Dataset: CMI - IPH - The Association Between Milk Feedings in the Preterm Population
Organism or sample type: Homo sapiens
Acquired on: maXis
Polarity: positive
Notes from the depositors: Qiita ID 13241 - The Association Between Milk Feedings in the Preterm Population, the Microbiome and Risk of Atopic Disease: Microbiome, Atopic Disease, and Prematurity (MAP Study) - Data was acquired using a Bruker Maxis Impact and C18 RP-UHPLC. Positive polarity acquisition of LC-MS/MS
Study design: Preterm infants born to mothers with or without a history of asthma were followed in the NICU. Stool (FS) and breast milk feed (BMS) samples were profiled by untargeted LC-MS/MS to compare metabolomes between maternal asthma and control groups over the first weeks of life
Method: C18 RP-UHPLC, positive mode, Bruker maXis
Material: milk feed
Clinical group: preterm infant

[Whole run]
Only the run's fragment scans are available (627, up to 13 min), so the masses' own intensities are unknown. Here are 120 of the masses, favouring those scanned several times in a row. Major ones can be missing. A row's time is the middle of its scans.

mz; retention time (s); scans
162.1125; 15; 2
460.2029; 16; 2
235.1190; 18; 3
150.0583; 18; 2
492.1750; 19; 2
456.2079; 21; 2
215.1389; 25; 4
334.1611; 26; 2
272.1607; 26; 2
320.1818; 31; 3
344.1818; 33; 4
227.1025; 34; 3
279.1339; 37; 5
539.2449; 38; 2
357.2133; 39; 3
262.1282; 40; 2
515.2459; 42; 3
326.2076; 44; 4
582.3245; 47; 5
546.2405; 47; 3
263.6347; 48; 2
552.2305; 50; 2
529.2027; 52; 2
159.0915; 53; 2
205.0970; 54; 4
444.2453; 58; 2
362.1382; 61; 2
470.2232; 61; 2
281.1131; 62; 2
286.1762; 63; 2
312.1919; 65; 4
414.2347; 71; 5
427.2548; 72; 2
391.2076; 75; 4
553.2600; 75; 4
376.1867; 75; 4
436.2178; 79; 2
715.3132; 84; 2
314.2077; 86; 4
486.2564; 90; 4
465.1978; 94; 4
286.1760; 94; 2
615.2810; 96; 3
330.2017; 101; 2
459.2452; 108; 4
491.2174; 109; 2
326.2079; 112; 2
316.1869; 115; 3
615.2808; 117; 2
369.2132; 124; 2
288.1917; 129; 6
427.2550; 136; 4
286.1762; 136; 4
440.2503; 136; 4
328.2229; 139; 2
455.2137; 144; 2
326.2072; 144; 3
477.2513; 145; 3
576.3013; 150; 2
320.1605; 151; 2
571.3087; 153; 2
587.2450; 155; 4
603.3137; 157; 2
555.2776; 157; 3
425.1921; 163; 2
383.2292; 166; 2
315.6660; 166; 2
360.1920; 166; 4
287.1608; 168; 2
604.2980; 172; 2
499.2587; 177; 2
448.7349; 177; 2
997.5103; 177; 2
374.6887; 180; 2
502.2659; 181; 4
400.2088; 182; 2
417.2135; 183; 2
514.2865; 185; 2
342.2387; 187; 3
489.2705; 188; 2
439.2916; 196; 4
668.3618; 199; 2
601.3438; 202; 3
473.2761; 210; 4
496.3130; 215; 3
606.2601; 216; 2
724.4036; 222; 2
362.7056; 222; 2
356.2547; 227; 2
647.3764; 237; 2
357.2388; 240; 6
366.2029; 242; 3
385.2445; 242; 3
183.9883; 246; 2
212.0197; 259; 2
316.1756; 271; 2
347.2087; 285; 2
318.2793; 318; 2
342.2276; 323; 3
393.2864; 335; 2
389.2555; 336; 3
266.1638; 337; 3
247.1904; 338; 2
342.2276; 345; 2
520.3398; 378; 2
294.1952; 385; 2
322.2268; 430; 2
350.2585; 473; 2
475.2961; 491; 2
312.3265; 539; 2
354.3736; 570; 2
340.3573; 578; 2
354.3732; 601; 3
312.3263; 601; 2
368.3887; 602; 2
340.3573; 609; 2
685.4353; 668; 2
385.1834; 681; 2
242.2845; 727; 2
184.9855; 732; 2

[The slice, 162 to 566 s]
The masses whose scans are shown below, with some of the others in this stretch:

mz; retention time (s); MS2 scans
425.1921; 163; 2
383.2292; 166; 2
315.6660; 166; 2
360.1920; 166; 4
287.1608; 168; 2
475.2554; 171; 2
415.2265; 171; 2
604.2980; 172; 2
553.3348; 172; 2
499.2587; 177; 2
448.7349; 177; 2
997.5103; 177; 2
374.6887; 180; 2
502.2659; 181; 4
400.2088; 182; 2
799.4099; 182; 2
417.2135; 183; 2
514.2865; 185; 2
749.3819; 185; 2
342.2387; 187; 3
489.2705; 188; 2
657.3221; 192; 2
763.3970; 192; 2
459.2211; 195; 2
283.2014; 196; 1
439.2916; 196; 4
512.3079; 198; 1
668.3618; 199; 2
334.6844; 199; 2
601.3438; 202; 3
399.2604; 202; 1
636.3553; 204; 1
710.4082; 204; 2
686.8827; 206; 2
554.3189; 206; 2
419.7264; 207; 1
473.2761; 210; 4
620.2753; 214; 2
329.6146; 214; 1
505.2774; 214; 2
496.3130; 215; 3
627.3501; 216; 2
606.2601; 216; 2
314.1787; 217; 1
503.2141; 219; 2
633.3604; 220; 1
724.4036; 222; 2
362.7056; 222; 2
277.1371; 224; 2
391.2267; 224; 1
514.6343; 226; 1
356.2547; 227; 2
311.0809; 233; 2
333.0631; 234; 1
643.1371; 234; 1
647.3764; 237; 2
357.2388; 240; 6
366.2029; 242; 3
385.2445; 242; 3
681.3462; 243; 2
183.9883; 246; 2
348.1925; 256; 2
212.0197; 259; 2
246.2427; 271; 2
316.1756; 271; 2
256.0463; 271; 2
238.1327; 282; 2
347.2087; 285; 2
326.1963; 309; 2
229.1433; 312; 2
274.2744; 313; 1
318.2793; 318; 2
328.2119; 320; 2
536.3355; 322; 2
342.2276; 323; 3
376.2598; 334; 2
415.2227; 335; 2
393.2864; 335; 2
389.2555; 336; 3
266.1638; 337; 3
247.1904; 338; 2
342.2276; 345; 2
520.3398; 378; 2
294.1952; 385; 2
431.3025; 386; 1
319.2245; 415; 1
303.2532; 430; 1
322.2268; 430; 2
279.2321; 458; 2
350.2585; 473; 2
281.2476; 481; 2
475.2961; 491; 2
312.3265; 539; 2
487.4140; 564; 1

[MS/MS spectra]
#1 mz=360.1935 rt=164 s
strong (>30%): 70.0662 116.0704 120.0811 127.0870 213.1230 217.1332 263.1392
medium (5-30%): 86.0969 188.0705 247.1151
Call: Fragments with one fitting formula: 127.0870 C6H11N2O+, 120.0811 C8H10N+, 116.0704 C5H10NO2+, 86.0969 C5H12N+. Often a marker: 120.0811 (phenylalanine immonium); isomers are possible. No confident formula. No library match.

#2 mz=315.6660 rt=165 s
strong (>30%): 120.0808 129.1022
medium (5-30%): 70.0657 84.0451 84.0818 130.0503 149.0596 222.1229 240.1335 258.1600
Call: Fragments with one fitting formula: 70.0657 C4H8N+. Often a marker: 70.0657 (proline immonium); isomers are possible. No confident formula. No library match.

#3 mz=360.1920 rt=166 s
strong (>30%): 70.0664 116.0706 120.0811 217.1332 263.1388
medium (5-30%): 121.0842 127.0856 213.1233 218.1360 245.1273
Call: Tentatively Pro-Phe-Pro, O=C(NC(Cc1ccccc1)C(=O)N1CCCC1C(=O)O)C1CCCN1 or a related isomer (C19H25N3O4, [M+H]+).
Fragment ions:
263.1388 C14H19N2O3+ (C5H7NO lost)
217.1332 C13H17N2O+ (C6H9NO3 lost)
213.1233 C10H17N2O3+ (C9H9NO lost)
120.0811 C8H10N+
116.0706 C5H10NO2+

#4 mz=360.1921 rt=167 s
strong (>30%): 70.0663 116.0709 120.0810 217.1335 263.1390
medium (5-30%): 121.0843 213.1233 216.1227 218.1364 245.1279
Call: Tentatively Pro-Phe-Pro, O=C(NC(Cc1ccccc1)C(=O)N1CCCC1C(=O)O)C1CCCN1 or a related isomer (C19H25N3O4, [M+H]+). Likely class: Polypeptides.
Fragment ions:
263.1390 C14H19N2O3+ (C5H7NO lost)
245.1279 C14H17N2O2+ (C5H9NO2 lost)
217.1335 C13H17N2O+ (C6H9NO3 lost)
216.1227 C10H18NO4+ (C9H8N2 lost)
213.1233 C10H17N2O3+ (C9H9NO lost)
120.0810 C8H10N+
116.0709 C5H10NO2+

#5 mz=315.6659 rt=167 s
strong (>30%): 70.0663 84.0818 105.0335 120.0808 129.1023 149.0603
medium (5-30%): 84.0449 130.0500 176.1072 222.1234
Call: Fragments with one fitting formula: 84.0449 C4H6NO+. Often a marker: 84.0449 (glutamate or glutamine fragment); isomers are possible. No confident formula. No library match.

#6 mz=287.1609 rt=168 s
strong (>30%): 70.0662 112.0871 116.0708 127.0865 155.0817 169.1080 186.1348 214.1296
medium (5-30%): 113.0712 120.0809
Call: Fragments with one fitting formula: 169.1080 C7H13N4O+, 155.0817 C7H11N2O2+, 127.0865 C6H11N2O+, 120.0809 C8H10N+, 116.0708 C5H10NO2+, 113.0712 C5H9N2O+, 112.0871 C5H10N3+. Often a marker: 120.0809 (phenylalanine immonium); isomers are possible. No confident formula. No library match.

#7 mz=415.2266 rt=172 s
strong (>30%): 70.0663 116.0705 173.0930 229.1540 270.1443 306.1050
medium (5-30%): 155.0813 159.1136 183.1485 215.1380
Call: Fragments with one fitting formula: 155.0813 C7H11N2O2+, 116.0705 C5H10NO2+. No confident formula. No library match.

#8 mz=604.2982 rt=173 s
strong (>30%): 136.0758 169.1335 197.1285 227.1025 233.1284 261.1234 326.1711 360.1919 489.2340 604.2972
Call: Likely beta-casochemotide-1, CC(C)C(NC(=O)C1CCCN1C(=O)C(N)Cc1ccc(O)cc1)C(=O)NC(CCC(=O)O)C(=O)N1CCCC1C(=O)O or a close isomer (C29H41N5O9, [M+H]+). Likely class: Polypeptides.
Fragment ions:
604.2972 C29H42N5O9+ (precursor)
489.2340 C24H33N4O7+ (C5H9NO2 lost)
360.1919 C19H26N3O4+
326.1711 C15H24N3O5+
261.1234 C14H17N2O3+
233.1284 C13H17N2O2+
227.1025 C10H15N2O4+
197.1285 C10H17N2O2+
169.1335 C9H17N2O+
136.0758 C8H10NO+

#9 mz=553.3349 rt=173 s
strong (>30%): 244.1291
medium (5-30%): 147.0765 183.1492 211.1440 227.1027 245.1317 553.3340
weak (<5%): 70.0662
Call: Tentatively CC(C)CC(N)C(=O)N1CCCC1C(=O)NC(C(=O)N1CCCC1C(=O)NC(CCC(N)=O)C(=O)O)C(C)C or a related isomer (C26H44N6O7, [M+H]+).
Fragment ions:
553.3340 C26H45N6O7+ (precursor)
244.1291 C10H18N3O4+
227.1027 C10H15N2O4+
211.1440 C11H19N2O2+
183.1492 C10H19N2O+
147.0765 C5H11N2O3+

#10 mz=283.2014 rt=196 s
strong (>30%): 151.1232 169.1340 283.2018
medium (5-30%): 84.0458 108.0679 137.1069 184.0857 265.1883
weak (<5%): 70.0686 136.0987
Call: Formula candidates: C15H27N2O3+, score 0.94. If right, neutral C15H26N2O3, [M+H]+. If C15H27N2O3+: fragment formulas: 169.1340 C9H17N2O+, 151.1232 C9H15N2+, 137.1069 C8H13N2+. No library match.

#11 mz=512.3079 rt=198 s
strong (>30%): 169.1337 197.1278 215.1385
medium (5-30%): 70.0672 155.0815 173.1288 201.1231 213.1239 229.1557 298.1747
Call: Ion formula probably C24H42N5O7+. The call may need more than this one scan.
Fragment ions:
229.1557 C11H21N2O3+
215.1385 C10H19N2O3+
213.1239 C10H17N2O3+
201.1231 C9H17N2O3+
197.1278 C10H17N2O2+
173.1288 C8H17N2O2+
169.1337 C9H17N2O+
155.0815 C7H11N2O2+

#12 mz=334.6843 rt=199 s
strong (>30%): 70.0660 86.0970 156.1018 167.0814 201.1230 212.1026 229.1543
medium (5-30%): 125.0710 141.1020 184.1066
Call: Fragments with one fitting formula: 125.0710 C6H9N2O+, 86.0970 C5H12N+. Often a marker: 86.0970 (leucine or isoleucine immonium); isomers are possible. No confident formula. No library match.

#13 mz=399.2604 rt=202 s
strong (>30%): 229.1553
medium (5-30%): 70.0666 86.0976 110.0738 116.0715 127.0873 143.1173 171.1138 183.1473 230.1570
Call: Tentatively CCC(C)C(NC(=O)C1CCCN1C(=O)C(NC(=O)C(C)N)C(C)C)C(=O)O or a related isomer (C19H34N4O5, [M+H]+). This scan alone may not settle the call.
Fragment ions:
229.1553 C11H21N2O3+ (C8H14N2O2 lost)
171.1138 C8H15N2O2+
143.1173 C7H15N2O+
127.0873 C6H11N2O+
116.0715 C5H10NO2+
Possible structures for C19H34N4O5 [M+H]+ (probability):
0.32 CCC(C)C(NC(=O)C1CCCN1C(=O)C(NC(=O)C(C)N)C(C)C)C(=O)O
0.03 CC(C)CC(NC(=O)C1CCCN1C(=O)C(NC(=O)C(C)N)C(C)C)C(=O)O (in silico)
0.65 none of these

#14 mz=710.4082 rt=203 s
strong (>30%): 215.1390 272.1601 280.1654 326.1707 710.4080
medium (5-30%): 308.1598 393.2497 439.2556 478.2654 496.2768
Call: Tentatively CC(C)CC(NC(=O)C(NC(=O)C1CCCN1C(=O)C(N)CCC(=O)O)C(C)C)C(=O)NCC(=O)N1CCCC1C(=O)NC(C(=O)O)C(C)C or a related isomer (C33H55N7O10, [M+H]+).
Fragment ions:
710.4080 C33H56N7O10+ (precursor)
496.2768 C23H38N5O7+
326.1707 C15H24N3O5+
280.1654 C14H22N3O3+
272.1601 C12H22N3O4+
215.1390 C10H19N2O3+

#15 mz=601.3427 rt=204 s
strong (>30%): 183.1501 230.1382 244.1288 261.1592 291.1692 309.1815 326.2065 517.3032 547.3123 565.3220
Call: Ion C28H49N4O10+, likely [M+H]+ of C28H48N4O10; structure open.
Fragment ions:
565.3220 C28H45N4O8+ (2 H2O lost)
547.3123 C28H43N4O7+ (3 H2O lost)
517.3032 C27H41N4O6+
309.1815 C16H25N2O4+
261.1592 C15H21N2O2+
244.1288 C10H18N3O4+
230.1382 C11H20NO4+
183.1501 C10H19N2O+

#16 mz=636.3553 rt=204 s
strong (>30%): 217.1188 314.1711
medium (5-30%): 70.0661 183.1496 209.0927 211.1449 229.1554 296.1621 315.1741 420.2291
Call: No confident formula. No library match.

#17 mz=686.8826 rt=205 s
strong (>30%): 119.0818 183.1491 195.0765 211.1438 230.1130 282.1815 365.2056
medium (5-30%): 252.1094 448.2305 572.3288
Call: Fragments with one fitting formula: 119.0818 C4H11N2O2+. No confident formula. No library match.

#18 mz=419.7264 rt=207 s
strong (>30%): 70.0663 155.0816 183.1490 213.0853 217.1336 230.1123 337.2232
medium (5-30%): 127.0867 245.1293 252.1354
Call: Fragments with one fitting formula: 155.0816 C7H11N2O2+, 127.0867 C6H11N2O+. No confident formula. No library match.

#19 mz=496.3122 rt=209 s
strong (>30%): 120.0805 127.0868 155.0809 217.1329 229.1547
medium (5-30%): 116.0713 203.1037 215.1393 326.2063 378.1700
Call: Ion C24H42N5O6+, likely [M+H]+ of C24H41N5O6; structure open. Likely class: Polypeptides. This scan alone may not settle the call.
Fragment ions:
229.1547 C11H21N2O3+
217.1329 C13H17N2O+
215.1393 C10H19N2O3+
203.1037 C8H15N2O4+
155.0809 C7H11N2O2+
127.0868 C6H11N2O+
120.0805 C8H10N+
116.0713 C5H10NO2+

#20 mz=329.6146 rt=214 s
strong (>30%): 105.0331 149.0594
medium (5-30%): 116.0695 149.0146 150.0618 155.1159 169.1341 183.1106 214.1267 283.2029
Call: Fragments with one fitting formula: 105.0331 C7H5O+. Often a marker: 105.0331 (benzoyl); isomers are possible. No confident formula. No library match.

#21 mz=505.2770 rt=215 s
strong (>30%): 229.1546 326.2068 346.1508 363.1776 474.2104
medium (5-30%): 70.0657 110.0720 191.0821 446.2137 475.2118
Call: Fragments with one fitting formula: 70.0657 C4H8N+. Often a marker: 70.0657 (proline immonium); isomers are possible. No confident formula. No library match.

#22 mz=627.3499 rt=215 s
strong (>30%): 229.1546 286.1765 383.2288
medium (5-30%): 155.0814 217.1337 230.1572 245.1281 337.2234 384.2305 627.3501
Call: Likely Isoleucine, L-prolyl-phenylalanyl-prolylglycyl-prolyl-, CCC(C)C(NC(=O)C1CCCN1C(=O)CNC(=O)C1CCCN1C(=O)C(Cc1ccccc1)NC(=O)C1CCCN1)C(=O)O or a close isomer (C32H46N6O7, [M+H]+).
Fragment ions:
627.3501 C32H47N6O7+ (precursor)
383.2288 C18H31N4O5+
286.1765 C13H24N3O4+
245.1281 C14H17N2O2+
229.1546 C11H21N2O3+
217.1337 C13H17N2O+
155.0814 C7H11N2O2+

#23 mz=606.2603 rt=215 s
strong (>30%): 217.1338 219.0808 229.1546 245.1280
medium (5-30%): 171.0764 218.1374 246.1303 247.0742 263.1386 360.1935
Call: Ion C28H40N5O8S+, likely [M+H]+ of C28H39N5O8S; structure open.
Fragment ions:
263.1386 C14H19N2O3+
245.1280 C14H17N2O2+
229.1546 C11H21N2O3+
217.1338 C13H17N2O+
171.0764 C7H11N2O3+
Possible structures for C28H39N5O8S [M+H]+ (probability):
0.19 CSCCC(NC(=O)C(N)CC(=O)O)C(=O)N1CCCC1C(=O)NC(Cc1ccccc1)C(=O)N1CCCC1C(=O)O (in silico)
0.03 CSCCC(N)C(=O)NC(CC(=O)O)C(=O)N1CCCC1C(=O)NC(Cc1ccccc1)C(=O)N1CCCC1C(=O)O (in silico)
0.78 none of these

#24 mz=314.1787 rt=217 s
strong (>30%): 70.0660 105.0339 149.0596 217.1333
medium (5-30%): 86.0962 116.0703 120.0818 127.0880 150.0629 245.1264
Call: Fragments with one fitting formula: 116.0703 C5H10NO2+, 86.0962 C5H12N+. No confident formula. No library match.

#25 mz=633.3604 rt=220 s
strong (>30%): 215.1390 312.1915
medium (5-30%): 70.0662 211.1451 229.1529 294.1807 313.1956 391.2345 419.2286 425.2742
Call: Ion C31H49N6O8+, likely [M+H]+ of C31H48N6O8; structure open.
Fragment ions:
419.2286 C21H31N4O5+
391.2345 C20H31N4O4+
312.1915 C15H26N3O4+
294.1807 C15H24N3O3+
215.1390 C10H19N2O3+
211.1451 C11H19N2O2+
70.0662 C4H8N+

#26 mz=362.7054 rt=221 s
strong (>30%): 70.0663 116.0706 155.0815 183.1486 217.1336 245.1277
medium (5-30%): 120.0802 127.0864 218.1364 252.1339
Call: Fragments with one fitting formula: 155.0815 C7H11N2O2+, 127.0864 C6H11N2O+, 116.0706 C5H10NO2+. No confident formula. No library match.

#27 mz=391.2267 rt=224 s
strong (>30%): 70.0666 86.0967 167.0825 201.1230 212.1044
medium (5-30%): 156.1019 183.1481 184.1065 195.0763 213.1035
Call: Fragments with one fitting formula: 156.1019 C8H14NO2+, 86.0967 C5H12N+. Often a marker: 86.0967 (leucine or isoleucine immonium); isomers are possible. No confident formula. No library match.

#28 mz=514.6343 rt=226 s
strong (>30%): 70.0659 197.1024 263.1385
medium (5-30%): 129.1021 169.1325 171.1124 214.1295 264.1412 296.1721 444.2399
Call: Fragments with one fitting formula: 129.1021 C6H13N2O+. No confident formula. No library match.

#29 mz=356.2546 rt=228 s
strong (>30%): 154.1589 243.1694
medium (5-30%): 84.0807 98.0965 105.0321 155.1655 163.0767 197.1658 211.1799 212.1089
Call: Ion C18H34N3O4+, likely [M+H]+ of C18H33N3O4; structure open.
Fragment ions:
211.1799 C12H23N2O+ (C6H11NO3 lost)
197.1658 C11H21N2O+ (C7H13NO3 lost)
154.1589 C10H20N+
105.0321 C5H3N3+•
98.0965 C6H12N+
84.0807 C5H10N+

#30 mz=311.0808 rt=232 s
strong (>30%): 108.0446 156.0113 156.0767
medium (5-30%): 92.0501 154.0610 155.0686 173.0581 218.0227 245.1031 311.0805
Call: Likely Sulfadimethoxine, COc1cc(NS(=O)(=O)c2ccc(N)cc2)nc(OC)n1 (C12H14N4O4S, [M+H]+). Likely class: Benzene and substituted derivatives.
Fragment ions:
311.0805 C12H15N4O4S+ (precursor)
245.1031 C12H13N4O2+ (H2O2S lost)
218.0227 C6H8N3O4S+ from *S(=O)(=O)Nc1cc(OC)nc(OC)n1
156.0767 C6H10N3O2+ from *Nc1cc(OC)nc(OC)n1
156.0113 C6H6NO2S+ from *S(=O)(=O)c1ccc(N)cc1
154.0610 C6H8N3O2+ from *Nc1cc(OC)nc(OC)n1
108.0446 C6H6NO+
92.0501 C6H6N+ from *c1ccc(N)cc1
Possible structures for C12H14N4O4S [M+H]+ (probability):
0.79 Sulfadimethoxine, COc1cc(NS(=O)(=O)c2ccc(N)cc2)nc(OC)n1
0.09 sulphamoprine, COc1cc(OC)nc(NS(=O)(=O)c2ccc(N)cc2)n1
0.05 Sulfadoxine, COc1ncnc(NS(=O)(=O)c2ccc(N)cc2)c1OC
0.07 none of these

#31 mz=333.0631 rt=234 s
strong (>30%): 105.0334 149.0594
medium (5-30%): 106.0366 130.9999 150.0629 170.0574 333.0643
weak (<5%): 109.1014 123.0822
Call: Comes out with scan 30, and together they fit one molecule, C12H14N4O4S, as [M+H]+ there and [M+Na]+ here. Likely Sulfadimethoxine, COc1cc(NS(=O)(=O)c2ccc(N)cc2)nc(OC)n1 (C12H14N4O4S, [M+Na]+). This ion alone may not settle the call.
Fragment ions:
333.0643 C12H14N4NaO4S+ (precursor)
170.0574 C9H9NNaO+ (C3H5N3O3S lost)
149.0594 C9H9O2+ (C3H5N4NaO2S lost)
109.1014 C8H13+
105.0334 C7H5O+

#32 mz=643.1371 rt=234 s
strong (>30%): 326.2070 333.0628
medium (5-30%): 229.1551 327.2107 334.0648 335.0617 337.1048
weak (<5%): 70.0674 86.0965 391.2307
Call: Comes out with scan 30, and the two masses fit one molecule, C12H14N4O4S, as [M+H]+ there and [2M+Na]+ here. So this ion is probably C24H28N8NaO8S2+.
Fragment ions:
229.1551 C11H21N2O3+
86.0965 C5H12N+

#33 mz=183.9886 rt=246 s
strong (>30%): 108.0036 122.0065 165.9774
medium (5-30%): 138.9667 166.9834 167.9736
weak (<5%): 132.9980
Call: [M+H]+ of C7H5NOS2; best candidate, uncertain: 2-hydroxysulfanyl-1,3-benzothiazole, OSc1nc2ccccc2s1.
Fragment ions:
165.9774 C7H4NS2+ (H2O lost)
122.0065 C6H4NS+ (CH2OS lost)
108.0036 C6H4S+•
Possible structures for C7H5NOS2 [M+H]+ (probability):
0.60 2-hydroxysulfanyl-1,3-benzothiazole, OSc1nc2ccccc2s1
0.40 none of these

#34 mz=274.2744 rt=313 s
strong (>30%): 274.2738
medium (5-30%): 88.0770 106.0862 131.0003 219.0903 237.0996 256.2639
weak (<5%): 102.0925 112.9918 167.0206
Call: Composition C16H36NO2+; not identified further.

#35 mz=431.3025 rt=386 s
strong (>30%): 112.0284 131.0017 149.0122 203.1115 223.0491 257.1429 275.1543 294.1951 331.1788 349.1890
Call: No confident formula. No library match.

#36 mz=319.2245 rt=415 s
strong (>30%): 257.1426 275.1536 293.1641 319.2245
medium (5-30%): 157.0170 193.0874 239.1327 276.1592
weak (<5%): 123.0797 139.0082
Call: Composition C18H32NaO3+; not identified further. This ion alone may not settle the call. Much of the strong signal is not assigned to this ion.

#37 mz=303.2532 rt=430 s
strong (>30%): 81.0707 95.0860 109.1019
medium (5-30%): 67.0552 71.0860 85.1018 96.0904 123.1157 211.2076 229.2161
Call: A weak lead: MG 14:0, C17H34O4, [M+H]+.
Fragment ions:
229.2161 C14H29O2+ (C3H6O2 lost)
109.1019 C8H13+
95.0860 C7H11+
85.1018 C6H13+
81.0707 C6H9+
71.0860 C5H11+
67.0552 C5H7+

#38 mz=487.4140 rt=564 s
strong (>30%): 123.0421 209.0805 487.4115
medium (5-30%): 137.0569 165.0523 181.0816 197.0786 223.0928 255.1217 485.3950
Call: No confident formula. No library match.

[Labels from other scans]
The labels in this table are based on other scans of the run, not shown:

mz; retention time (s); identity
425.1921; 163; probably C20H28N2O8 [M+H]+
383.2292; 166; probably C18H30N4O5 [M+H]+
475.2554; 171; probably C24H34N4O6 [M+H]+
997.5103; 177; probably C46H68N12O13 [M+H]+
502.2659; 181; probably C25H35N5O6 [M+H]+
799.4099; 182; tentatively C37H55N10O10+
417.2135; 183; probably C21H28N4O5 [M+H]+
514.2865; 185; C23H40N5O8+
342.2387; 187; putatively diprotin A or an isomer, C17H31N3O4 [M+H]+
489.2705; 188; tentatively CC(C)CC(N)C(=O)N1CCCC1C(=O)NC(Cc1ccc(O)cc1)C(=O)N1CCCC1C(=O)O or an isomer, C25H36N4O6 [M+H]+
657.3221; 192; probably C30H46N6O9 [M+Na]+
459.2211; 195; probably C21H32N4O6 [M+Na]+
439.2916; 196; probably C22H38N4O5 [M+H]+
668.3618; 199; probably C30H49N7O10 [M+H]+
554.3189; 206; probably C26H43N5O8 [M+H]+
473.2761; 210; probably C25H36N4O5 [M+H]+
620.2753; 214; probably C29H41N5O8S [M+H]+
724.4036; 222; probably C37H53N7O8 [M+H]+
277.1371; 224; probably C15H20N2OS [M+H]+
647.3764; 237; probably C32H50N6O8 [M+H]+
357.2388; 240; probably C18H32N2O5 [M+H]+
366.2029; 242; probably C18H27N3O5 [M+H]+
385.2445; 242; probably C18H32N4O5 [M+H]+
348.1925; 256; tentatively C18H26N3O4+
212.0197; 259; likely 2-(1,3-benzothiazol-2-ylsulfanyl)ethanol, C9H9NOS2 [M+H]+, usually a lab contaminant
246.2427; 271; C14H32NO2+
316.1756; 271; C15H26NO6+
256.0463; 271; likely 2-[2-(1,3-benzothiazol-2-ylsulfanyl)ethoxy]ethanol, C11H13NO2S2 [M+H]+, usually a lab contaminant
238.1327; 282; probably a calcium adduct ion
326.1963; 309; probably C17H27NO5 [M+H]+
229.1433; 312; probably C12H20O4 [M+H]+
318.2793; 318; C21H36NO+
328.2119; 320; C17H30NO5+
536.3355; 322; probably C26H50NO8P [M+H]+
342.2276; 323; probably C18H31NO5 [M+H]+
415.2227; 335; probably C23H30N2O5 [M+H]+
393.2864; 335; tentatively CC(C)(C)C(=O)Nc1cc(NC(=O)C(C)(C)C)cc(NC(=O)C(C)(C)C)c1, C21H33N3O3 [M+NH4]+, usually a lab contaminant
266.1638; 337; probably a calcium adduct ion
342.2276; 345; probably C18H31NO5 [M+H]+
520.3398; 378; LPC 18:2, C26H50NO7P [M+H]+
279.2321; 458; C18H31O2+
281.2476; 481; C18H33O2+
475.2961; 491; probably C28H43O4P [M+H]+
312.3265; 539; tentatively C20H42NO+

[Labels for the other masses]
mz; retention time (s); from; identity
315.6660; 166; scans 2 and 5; unlabelled
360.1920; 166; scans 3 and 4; tentatively Pro-Phe-Pro or an isomer, C19H25N3O4 [M+H]+
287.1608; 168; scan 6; unlabelled
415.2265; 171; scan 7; unlabelled
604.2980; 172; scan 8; likely beta-casochemotide-1 or an isomer, C29H41N5O9 [M+H]+
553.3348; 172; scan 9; tentatively CC(C)CC(N)C(=O)N1CCCC1C(=O)NC(C(=O)N1CCCC1C(=O)NC(CCC(N)=O)C(=O)O)C(C)C or an isomer, C26H44N6O7 [M+H]+
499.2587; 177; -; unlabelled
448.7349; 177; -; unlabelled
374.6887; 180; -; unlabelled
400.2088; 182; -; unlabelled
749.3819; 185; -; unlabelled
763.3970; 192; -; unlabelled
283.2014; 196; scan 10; unlabelled
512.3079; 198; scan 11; tentatively C24H42N5O7+
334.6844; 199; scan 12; unlabelled
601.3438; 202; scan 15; probably C28H48N4O10 [M+H]+
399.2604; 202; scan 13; tentatively CCC(C)C(NC(=O)C1CCCN1C(=O)C(NC(=O)C(C)N)C(C)C)C(=O)O or an isomer, C19H34N4O5 [M+H]+
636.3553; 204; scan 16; unlabelled
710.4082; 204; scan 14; tentatively CC(C)CC(NC(=O)C(NC(=O)C1CCCN1C(=O)C(N)CCC(=O)O)C(C)C)C(=O)NCC(=O)N1CCCC1C(=O)NC(C(=O)O)C(C)C or an isomer, C33H55N7O10 [M+H]+
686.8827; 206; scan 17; unlabelled
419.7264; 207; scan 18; unlabelled
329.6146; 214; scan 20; unlabelled
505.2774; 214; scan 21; unlabelled
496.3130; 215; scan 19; probably C24H41N5O6 [M+H]+
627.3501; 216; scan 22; likely Isoleucine, L-prolyl-phenylalanyl-prolylglycyl-prolyl- or an isomer, C32H46N6O7 [M+H]+
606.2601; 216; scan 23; probably C28H39N5O8S [M+H]+
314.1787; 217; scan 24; unlabelled
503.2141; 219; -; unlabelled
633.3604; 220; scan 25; probably C31H48N6O8 [M+H]+
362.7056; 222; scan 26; unlabelled
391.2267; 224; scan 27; unlabelled
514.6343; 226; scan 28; unlabelled
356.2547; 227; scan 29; probably C18H33N3O4 [M+H]+
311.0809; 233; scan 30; likely Sulfadimethoxine, C12H14N4O4S [M+H]+, often an added standard
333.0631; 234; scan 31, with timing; probably [M+Na]+ of the molecule that gives 311.0809 (likely Sulfadimethoxine), often an added standard
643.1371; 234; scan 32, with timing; probably [2M+Na]+ of the molecule that gives 311.0809 (likely Sulfadimethoxine), often an added standard
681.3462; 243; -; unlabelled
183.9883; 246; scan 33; tentatively 2-hydroxysulfanyl-1,3-benzothiazole, C7H5NOS2 [M+H]+, usually a lab contaminant
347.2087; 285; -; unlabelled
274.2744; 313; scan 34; probably C16H36NO2+
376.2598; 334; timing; probably [M+H]+ of the molecule that gives 393.2864 (C21H33N3O3), usually a lab contaminant
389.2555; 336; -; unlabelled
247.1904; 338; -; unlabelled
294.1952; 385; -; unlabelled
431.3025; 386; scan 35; unlabelled
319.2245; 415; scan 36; probably C18H32NaO3+ (the spectrum may be mixed)
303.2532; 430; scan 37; tentatively MG 14:0, C17H34O4 [M+H]+
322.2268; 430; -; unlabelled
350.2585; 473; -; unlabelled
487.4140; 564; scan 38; unlabelled

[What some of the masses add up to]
- At 233 s, 3 masses probably come from one molecule, likely Sulfadimethoxine (C12H14N4O4S), often an added standard: 311.0809 [M+H]+, 333.0631 [M+Na]+ and 643.1371 [2M+Na]+.
- At 335 s, 2 masses probably come from one molecule, tentatively CC(C)(C)C(=O)Nc1cc(NC(=O)C(C)(C)C)cc(NC(=O)C(C)(C)C)c1 (C21H33N3O3), usually a lab contaminant: 393.2864 [M+NH4]+ and 376.2598 [M+H]+.